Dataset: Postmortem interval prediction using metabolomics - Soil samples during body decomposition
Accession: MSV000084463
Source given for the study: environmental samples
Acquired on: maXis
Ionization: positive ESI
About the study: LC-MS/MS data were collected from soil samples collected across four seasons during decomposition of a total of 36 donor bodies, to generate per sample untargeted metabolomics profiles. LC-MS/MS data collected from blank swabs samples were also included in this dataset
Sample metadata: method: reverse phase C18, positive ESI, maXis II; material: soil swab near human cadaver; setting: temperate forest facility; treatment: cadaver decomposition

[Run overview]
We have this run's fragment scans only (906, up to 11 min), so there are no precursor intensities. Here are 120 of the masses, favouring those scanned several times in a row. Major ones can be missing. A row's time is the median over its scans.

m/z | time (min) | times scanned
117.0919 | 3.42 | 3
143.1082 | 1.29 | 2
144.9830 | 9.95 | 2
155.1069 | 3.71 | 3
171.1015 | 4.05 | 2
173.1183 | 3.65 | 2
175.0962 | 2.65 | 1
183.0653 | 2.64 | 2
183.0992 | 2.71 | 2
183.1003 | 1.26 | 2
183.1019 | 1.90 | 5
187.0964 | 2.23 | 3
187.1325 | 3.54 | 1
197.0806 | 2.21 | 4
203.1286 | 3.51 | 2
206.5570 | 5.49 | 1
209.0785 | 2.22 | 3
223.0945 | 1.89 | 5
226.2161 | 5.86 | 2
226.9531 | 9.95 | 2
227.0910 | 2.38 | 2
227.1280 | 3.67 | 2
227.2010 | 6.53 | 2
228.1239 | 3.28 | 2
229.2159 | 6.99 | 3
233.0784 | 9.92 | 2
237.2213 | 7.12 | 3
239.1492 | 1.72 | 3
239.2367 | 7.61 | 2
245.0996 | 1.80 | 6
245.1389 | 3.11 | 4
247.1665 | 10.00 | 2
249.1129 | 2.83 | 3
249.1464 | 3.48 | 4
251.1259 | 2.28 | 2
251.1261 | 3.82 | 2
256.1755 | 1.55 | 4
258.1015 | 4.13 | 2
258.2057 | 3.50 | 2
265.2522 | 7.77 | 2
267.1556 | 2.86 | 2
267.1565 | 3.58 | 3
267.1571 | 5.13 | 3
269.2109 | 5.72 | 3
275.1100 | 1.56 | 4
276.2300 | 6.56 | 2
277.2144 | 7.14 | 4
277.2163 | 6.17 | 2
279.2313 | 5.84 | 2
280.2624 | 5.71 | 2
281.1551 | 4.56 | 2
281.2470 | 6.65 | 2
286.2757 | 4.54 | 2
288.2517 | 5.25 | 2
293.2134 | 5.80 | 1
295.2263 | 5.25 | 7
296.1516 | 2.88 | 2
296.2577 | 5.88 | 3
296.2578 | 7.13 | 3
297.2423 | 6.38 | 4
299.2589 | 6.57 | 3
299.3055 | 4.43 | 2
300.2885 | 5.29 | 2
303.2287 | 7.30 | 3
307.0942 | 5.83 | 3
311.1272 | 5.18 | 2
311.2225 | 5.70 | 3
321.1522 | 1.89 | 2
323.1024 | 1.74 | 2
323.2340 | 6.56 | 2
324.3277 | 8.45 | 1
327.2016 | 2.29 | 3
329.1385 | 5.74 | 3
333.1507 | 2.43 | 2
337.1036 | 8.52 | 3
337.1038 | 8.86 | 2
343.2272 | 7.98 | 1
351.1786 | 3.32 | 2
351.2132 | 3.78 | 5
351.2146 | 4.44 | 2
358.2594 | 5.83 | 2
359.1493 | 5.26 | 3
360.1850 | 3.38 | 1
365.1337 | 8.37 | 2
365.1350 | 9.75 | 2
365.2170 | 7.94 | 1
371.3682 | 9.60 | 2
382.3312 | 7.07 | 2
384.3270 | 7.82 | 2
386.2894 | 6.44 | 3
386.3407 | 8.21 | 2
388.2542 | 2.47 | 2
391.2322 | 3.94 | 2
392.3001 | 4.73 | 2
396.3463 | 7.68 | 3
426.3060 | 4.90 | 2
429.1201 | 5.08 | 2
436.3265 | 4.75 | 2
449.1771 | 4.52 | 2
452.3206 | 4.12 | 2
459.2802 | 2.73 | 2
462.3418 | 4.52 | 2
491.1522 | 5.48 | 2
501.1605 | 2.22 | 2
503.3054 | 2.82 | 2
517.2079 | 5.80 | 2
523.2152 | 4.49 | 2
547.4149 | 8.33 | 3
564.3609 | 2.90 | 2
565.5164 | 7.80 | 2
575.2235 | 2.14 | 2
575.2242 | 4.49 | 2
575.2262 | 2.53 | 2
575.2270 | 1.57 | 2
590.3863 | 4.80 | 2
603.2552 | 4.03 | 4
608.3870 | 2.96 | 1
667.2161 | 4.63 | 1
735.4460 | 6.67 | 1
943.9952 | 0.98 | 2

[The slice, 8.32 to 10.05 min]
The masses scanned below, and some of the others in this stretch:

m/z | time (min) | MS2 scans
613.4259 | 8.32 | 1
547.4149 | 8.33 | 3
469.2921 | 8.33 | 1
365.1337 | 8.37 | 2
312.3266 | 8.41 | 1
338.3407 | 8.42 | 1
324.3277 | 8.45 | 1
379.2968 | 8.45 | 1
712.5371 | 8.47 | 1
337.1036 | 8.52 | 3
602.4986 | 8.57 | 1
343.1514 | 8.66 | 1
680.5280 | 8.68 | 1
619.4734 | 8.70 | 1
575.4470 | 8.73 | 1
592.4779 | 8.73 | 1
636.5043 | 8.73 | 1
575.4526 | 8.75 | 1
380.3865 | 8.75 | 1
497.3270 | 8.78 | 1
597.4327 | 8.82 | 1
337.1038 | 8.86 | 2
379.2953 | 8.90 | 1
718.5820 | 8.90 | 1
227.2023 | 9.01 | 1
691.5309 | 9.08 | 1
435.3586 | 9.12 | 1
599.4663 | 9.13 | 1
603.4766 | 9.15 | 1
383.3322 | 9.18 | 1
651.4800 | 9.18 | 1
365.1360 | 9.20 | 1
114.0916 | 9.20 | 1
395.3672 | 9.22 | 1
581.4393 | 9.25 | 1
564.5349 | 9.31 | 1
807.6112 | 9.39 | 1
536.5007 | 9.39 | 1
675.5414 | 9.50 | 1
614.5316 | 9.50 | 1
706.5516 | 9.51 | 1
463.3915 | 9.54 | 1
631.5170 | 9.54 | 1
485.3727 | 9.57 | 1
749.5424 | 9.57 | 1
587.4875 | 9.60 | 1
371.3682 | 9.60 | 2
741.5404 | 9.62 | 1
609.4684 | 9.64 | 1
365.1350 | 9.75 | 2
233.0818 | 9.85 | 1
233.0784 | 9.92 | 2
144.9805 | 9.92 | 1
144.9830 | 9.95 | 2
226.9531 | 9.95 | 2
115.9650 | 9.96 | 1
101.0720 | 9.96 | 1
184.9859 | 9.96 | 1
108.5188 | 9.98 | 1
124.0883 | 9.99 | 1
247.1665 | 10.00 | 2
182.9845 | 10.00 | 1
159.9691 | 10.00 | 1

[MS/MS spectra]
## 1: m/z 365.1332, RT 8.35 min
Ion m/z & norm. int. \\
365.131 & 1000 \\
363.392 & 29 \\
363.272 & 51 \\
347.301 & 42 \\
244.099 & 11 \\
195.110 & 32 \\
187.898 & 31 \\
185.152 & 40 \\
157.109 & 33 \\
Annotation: The ion is C20H22NaO5+. Another ion of the same compound would help confirm this.

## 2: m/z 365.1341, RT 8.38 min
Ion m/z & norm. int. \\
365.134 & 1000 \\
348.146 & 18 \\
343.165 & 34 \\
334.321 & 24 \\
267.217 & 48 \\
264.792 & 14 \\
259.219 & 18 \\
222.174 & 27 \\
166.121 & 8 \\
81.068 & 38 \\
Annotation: Ion formula probably C20H22NaO5+. Another ion of the same compound would help confirm this.

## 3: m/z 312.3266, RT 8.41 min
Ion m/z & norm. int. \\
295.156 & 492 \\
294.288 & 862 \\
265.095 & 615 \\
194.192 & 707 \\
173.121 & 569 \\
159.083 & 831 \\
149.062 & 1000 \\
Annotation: Ion formula probably C20H42NO+. A better scan would help confirm this.

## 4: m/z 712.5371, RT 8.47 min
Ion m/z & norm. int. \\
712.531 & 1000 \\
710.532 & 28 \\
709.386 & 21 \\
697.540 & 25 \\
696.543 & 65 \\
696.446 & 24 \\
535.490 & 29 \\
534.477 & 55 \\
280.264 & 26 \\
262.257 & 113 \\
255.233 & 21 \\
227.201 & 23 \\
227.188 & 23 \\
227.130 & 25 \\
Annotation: Ion formula probably C40H74NO9+. A better scan would help confirm this.

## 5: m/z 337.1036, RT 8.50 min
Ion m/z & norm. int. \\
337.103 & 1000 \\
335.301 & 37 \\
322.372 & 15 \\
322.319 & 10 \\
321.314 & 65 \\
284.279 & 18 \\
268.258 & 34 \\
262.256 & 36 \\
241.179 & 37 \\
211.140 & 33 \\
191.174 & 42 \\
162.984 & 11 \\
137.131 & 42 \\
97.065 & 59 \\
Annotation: The ion is C18H18NaO5+. Another ion of the same compound would help confirm this.

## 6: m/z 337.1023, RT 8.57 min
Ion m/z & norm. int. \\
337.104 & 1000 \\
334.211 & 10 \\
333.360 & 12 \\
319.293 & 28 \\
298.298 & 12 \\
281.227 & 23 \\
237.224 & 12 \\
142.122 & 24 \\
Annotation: The ion is C18H18NaO5+. Another ion of the same compound would help confirm this.

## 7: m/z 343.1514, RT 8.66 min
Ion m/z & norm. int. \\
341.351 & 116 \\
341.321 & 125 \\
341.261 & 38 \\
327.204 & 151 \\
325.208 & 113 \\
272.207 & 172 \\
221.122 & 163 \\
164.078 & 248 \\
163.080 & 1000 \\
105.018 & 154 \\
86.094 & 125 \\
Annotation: Ion formula probably C20H23O5+. Much of the strong signal is not assigned to this ion.

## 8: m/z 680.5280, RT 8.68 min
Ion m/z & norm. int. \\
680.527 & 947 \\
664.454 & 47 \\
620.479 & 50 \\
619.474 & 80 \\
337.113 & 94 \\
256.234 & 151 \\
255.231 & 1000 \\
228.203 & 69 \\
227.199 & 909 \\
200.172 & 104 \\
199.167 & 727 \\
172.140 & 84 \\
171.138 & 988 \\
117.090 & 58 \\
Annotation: Ion C36H74NO10+, likely [M+NH4]+ of C36H70O10; structure open. Class: Fatty Acyls.
Fragment ions: 680.527: C36H74NO10+ (precursor); 620.479: C33H66NO9+; 619.474: C34H67O9+; 255.231: C16H31O2+; 227.199: C14H27O2+; 199.167: C12H23O2+; 171.138: C10H19O2+; 117.090: C6H13O2+
Candidates for C36H70O10 [M+NH4]+, with the chance of each: CCCCCCCCCCCC(=O)OCCOCCOCCOCCOCCOCCOCCOC(=O)CCCCCCCCC: 0.50; CCCCCCCCCCCCCC(=O)OCCOCCOCCOCCOCCOCCOCCOC(=O)CCCCCCC (in silico): 0.06; not listed: 0.44

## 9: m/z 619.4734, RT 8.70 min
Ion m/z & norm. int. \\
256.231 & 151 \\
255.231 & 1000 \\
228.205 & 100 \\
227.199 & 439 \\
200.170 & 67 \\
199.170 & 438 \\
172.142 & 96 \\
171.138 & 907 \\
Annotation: The ion is C34H67O9+. Another ion of the same compound would help confirm this.
Fragment ions: 255.231: C16H31O2+; 227.199: C14H27O2+; 199.170: C12H23O2+; 171.138: C10H19O2+

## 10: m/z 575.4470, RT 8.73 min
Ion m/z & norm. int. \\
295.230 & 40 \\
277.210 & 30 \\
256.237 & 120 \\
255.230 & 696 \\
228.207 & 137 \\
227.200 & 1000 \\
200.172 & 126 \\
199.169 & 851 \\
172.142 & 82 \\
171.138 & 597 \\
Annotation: Ion formula probably C32H63O8+.
Fragment ions: 295.230: C18H31O3+; 255.230: C16H31O2+; 227.200: C14H27O2+; 199.169: C12H23O2+; 171.138: C10H19O2+
Candidates for C32H62O8 [M+H]+, with the chance of each: CCCCCCCCCCCCCC(=O)OCCOCCOCCOCCOCCOC(=O)CCCCCCC (in silico): 0.16; not listed: 0.84

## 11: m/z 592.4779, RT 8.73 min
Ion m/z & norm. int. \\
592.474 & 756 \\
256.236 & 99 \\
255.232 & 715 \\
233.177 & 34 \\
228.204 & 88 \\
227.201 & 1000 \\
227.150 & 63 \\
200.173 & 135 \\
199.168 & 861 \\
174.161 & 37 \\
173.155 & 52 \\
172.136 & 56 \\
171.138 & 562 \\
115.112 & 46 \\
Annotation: Ion C32H66NO8+, likely [M+NH4]+ of C32H62O8; structure open.
Fragment ions: 592.474: C32H66NO8+ (precursor); 255.232: C16H31O2+; 227.201: C14H27O2+; 199.168: C12H23O2+; 173.155: C10H21O2+; 171.138: C10H19O2+; 115.112: C7H15O+
Candidates for C32H62O8 [M+NH4]+, with the chance of each: CCCCCCCCCCCCCC(=O)OCCOCCOCCOCCOCCOC(=O)CCCCCCC (in silico): 0.20; CCCCCCCCCCCC(=O)OCCOCCOCCOCCOCCOC(=O)CCCCCCCCC: 0.04; not listed: 0.76

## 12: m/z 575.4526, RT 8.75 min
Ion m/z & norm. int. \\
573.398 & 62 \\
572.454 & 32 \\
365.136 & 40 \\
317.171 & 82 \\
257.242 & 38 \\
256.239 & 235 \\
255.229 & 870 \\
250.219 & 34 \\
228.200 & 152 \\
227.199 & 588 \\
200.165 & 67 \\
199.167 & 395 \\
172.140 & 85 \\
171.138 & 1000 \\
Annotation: Elutes with scan 11, and the two masses fit one molecule, C32H62O8, as [M+NH4]+ there and [M+H]+ here. The ion is then C32H63O8+.
Fragment ions: 255.229: C16H31O2+; 227.199: C14H27O2+; 199.167: C12H23O2+; 171.138: C10H19O2+
Candidates for C32H62O8 [M+H]+, with the chance of each: CCCCCCCCCCCCCC(=O)OCCOCCOCCOCCOCCOC(=O)CCCCCCC (in silico): 0.16; not listed: 0.84

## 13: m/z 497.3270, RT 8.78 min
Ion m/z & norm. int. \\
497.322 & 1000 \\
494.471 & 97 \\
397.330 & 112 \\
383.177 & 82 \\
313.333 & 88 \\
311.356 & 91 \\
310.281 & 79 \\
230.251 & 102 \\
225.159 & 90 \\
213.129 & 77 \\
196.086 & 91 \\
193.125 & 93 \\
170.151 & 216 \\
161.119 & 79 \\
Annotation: Ion formula probably C29H46NaO5+. Another ion of the same compound would help confirm this.

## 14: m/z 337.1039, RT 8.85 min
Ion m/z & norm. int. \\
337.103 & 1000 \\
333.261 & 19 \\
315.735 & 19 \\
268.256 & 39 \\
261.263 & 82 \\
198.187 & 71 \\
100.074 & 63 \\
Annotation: Ion formula probably C18H18NaO5+. Another ion of the same compound would help confirm this.

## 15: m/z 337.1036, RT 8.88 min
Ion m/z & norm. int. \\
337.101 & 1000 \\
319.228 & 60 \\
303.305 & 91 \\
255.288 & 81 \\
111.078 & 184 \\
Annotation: Ion formula probably C18H18NaO5+. Another ion of the same compound would help confirm this.

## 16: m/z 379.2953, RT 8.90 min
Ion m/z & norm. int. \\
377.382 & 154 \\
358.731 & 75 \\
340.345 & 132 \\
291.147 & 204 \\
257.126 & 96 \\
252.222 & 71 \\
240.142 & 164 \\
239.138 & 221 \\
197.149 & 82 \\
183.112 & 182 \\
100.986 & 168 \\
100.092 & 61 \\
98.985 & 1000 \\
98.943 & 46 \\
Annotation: Ion formula probably C20H44O4P+.
Fragment ions: 239.138: C10H24O4P+; 183.112: C7H20O3P+; 98.985: H4O4P+
Candidates for C20H43O4P [M+H]+, with the chance of each: didecyl hydrogen phosphate, CCCCCCCCCCOP(=O)(O)OCCCCCCCCCC: 0.34; not listed: 0.66

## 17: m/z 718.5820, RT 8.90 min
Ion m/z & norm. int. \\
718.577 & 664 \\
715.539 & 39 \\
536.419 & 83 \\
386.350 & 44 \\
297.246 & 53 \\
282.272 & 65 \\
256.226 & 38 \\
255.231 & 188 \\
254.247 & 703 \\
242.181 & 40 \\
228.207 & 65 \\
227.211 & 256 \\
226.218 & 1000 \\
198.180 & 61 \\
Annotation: A weak lead: HexCer 34:0;O3, C40H79NO9, [M+H]+.
Fragment ions: 718.577: C40H80NO9+ (precursor); 536.419: C28H58NO8+; 255.231: C16H31O2+; 254.247: C16H32NO+; 226.218: C14H28NO+

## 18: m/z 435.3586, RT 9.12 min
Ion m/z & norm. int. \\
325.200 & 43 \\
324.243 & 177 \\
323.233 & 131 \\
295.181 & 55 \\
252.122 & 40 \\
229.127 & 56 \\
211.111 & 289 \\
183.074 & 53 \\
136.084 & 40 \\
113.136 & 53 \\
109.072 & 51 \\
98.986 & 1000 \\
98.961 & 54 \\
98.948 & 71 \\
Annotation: [M+H]+ of C24H51O4P; best candidate, uncertain: Tris(2-ethylhexyl)phosphate, CCCCC(CC)COP(=O)(OCC(CC)CCCC)OCC(CC)CCCC. Class: Organic phosphoric acids and derivatives.
Fragment ions: 323.233: C16H36O4P+; 98.986: H4O4P+
Candidates for C24H51O4P [M+H]+, with the chance of each: Tris(2-ethylhexyl)phosphate, CCCCC(CC)COP(=O)(OCC(CC)CCCC)OCC(CC)CCCC: 0.58; trioctyl phosphate, CCCCCCCCOP(=O)(OCCCCCCCC)OCCCCCCCC: 0.04; not listed: 0.38

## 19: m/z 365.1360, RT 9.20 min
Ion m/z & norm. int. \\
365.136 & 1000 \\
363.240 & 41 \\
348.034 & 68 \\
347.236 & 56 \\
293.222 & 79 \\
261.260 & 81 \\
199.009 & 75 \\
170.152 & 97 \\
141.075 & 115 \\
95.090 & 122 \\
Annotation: The ion is C20H22NaO5+. Another ion of the same compound would help confirm this.

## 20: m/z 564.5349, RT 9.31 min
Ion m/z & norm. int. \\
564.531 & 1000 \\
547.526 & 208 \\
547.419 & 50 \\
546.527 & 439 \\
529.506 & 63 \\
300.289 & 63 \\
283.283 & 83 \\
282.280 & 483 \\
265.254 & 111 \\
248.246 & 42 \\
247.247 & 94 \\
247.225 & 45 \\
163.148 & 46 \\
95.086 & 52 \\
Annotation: Likely the lipid Cer 36:2;O2 (C36H69NO3, [M+H]+).
Fragment ions: 564.531: C36H70NO3+ (precursor); 546.527: C36H68NO2+; 300.289: C18H38NO2+; 282.280: C18H36NO+; 265.254: C18H33O+; 247.225: C14H31O3+; 163.148: C12H19+; 95.086: C7H11+

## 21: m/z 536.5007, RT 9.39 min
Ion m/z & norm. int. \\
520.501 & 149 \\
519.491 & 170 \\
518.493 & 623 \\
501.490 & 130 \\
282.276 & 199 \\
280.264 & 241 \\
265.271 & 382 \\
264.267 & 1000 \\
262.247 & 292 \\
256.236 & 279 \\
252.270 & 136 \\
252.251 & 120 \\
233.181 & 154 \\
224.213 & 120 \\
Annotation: Fragments are those of a ceramide. Mass fits Cer 18:1;O2/16:1, C34H65NO3, as [M+H]+. Double-bond positions are not determined.
Fragment ions: 518.493: C34H64NO2+; 282.276: C18H36NO+; 280.264: C18H34NO+; 264.267: C18H34N+; 252.270: C17H34N+

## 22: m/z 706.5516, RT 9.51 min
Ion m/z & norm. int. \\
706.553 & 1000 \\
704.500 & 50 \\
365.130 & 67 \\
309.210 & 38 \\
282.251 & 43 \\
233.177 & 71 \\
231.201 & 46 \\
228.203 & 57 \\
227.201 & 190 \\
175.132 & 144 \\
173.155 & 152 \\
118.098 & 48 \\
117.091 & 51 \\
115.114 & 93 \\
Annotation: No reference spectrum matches. Formula: undetermined. Small ions: 118.098 C4H12N3O+.

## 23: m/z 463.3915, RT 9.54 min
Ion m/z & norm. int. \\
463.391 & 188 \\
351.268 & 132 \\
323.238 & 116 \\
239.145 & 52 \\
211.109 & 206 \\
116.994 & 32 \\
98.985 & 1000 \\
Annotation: Ion C26H56O4P+, likely [M+H]+ of C26H55O4P; structure open. Class: Organic phosphoric acids and derivatives.
Fragment ions: 463.391: C26H56O4P+ (precursor); 351.268: C18H40O4P+; 323.238: C16H36O4P+; 98.985: H4O4P+
Candidates for C26H55O4P [M+H]+, with the chance of each: decyl dioctyl phosphate, CCCCCCCCCCOP(=O)(OCCCCCCCC)OCCCCCCCC: 0.46; decyl bis(6-methylheptyl) phosphate, CCCCCCCCCCOP(=O)(OCCCCCC(C)C)OCCCCCC(C)C: 0.08; bis(2-ethylhexyl) 8-methylnonyl phosphate, CCCCC(CC)COP(=O)(OCCCCCCCC(C)C)OCC(CC)CCCC: 0.03; CCCCCCCCCCOP(=O)(OCC(CC)CCCC)OCC(CC)CCCC (in silico): 0.03; not listed: 0.40

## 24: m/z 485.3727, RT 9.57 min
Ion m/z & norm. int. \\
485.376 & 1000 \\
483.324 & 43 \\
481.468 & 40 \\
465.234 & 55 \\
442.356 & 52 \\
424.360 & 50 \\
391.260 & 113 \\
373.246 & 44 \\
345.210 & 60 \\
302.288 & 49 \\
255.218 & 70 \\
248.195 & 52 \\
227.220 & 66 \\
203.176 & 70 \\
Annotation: Comes out with scan 23, and together they fit one molecule, C26H55O4P, as [M+H]+ there and [M+Na]+ here. The ion is then C26H55NaO4P+.

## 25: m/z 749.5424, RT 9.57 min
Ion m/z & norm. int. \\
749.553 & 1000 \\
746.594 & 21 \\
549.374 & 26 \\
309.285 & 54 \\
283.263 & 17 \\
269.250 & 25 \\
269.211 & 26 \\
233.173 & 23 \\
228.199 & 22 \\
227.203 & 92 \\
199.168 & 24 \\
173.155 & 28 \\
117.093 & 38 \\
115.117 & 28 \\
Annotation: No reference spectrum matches. Formula: undetermined. Small ions: 173.155 C10H21O2+.

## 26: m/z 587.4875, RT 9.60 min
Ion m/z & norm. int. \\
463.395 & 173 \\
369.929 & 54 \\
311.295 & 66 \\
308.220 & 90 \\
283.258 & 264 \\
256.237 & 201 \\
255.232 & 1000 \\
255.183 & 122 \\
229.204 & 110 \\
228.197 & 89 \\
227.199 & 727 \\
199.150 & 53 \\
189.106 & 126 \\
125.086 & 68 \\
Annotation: Ion formula probably C34H67O7+.
Fragment ions: 463.395: C26H55O6+; 311.295: C20H39O2+; 255.232: C16H31O2+; 227.199: C14H27O2+

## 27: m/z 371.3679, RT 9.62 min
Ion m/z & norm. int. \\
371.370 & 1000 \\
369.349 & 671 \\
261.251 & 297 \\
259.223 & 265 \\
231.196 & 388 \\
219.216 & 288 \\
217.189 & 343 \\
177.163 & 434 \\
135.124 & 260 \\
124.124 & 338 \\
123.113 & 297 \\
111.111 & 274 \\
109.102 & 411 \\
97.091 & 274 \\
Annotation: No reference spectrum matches. Tentative formulas, best first: C27H47+ 0.18. Small ions: 109.102 C8H13+.

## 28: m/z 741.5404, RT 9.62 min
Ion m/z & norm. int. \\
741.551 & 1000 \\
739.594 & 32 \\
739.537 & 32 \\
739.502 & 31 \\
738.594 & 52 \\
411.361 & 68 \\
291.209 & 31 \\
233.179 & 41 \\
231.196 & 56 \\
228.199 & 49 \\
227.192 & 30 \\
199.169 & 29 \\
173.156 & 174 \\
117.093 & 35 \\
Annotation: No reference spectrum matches. Formula: undetermined. Small ions: 173.156 C10H21O2+, 117.093 C6H13O2+.

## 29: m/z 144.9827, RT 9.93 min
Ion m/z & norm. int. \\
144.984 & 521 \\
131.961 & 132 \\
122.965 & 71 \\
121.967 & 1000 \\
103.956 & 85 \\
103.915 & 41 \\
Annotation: Ion formula probably C5H2N2NaS+. A better scan would help confirm this. Much of the strong signal is not assigned to this ion.

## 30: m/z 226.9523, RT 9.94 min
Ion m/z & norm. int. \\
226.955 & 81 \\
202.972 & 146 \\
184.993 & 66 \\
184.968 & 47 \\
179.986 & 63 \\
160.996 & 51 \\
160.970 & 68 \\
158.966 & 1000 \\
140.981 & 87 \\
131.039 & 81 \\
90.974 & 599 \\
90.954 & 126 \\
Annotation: Likely salt cluster ion.

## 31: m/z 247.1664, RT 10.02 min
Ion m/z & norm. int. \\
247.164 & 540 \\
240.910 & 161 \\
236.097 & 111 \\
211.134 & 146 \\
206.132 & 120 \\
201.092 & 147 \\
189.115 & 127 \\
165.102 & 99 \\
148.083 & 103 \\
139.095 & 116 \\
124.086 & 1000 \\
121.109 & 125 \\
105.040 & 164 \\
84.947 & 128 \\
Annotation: Ion formula probably C12H19N6+. A better scan would help confirm this.

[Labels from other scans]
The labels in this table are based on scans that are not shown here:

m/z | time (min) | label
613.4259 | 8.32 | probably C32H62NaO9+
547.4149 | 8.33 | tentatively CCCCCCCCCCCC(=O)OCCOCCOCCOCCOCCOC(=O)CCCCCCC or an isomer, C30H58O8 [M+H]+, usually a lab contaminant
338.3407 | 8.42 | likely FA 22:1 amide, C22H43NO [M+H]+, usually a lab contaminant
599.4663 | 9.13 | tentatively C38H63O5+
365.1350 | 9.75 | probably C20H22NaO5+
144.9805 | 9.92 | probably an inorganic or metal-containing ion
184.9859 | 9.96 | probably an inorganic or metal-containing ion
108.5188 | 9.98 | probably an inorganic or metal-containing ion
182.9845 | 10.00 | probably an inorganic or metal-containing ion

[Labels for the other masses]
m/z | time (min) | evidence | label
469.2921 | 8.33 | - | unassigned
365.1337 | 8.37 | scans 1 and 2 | probably C20H22NaO5+
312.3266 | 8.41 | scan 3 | tentatively C20H42NO+
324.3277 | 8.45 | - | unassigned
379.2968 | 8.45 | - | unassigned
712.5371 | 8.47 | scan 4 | tentatively C40H74NO9+
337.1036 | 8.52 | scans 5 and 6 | probably C18H18NaO5+
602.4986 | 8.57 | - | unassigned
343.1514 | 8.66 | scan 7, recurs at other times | tentatively C20H23O5+ (the spectrum may be mixed) (perhaps background, or a peak's tail)
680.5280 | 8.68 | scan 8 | probably C36H70O10 [M+NH4]+
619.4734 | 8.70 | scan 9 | probably C34H67O9+
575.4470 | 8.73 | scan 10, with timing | probably [M+H]+ of the molecule that gives 592.4779 (C32H62O8)
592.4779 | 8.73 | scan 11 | probably C32H62O8 [M+NH4]+
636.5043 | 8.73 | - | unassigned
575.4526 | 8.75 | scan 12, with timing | probably [M+H]+ of the molecule that gives 592.4779 (C32H62O8)
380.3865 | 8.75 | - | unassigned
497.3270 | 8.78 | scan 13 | tentatively C29H46NaO5+
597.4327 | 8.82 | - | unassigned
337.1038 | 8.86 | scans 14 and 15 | tentatively C18H18NaO5+
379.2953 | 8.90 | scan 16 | tentatively C20H44O4P+
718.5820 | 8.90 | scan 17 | tentatively HexCer 34:0;O3, C40H79NO9 [M+H]+
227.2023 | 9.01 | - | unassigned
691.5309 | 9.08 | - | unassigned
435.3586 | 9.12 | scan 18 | tentatively Tris(2-ethylhexyl)phosphate, C24H51O4P [M+H]+, usually a lab contaminant
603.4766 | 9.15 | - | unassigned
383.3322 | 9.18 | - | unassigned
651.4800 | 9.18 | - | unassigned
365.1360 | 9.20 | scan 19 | probably C20H22NaO5+
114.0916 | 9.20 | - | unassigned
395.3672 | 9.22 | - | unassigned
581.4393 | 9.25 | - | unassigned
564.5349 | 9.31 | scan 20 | likely Cer 36:2;O2, C36H69NO3 [M+H]+
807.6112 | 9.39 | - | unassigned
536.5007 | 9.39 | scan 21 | Cer 18:1;O2/16:1, C34H65NO3 [M+H]+
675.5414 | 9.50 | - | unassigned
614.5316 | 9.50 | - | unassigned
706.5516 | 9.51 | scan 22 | unassigned
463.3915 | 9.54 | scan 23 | probably C26H55O4P [M+H]+
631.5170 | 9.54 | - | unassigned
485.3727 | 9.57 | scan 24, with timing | probably [M+Na]+ of the molecule that gives 463.3915 (C26H55O4P)
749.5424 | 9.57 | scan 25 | unassigned
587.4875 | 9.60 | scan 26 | tentatively C34H67O7+
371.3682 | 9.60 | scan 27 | unassigned
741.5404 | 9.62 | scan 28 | unassigned
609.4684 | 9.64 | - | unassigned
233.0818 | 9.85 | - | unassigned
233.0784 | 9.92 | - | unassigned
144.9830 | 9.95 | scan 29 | tentatively C5H2N2NaS+ (the spectrum may be mixed)
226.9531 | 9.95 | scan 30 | probably a salt cluster ion
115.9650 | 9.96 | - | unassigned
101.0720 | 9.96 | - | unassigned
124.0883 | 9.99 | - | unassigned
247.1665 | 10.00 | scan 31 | tentatively C12H19N6+
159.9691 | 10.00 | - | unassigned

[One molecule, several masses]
- At 8.73 min, 3 masses probably come from one molecule, C32H62O8: 592.4779 [M+NH4]+, 575.4470 [M+H]+ and 575.4526 [M+H]+.
- At 9.54 min, 2 masses probably come from one molecule, C26H55O4P: 463.3915 [M+H]+ and 485.3727 [M+Na]+.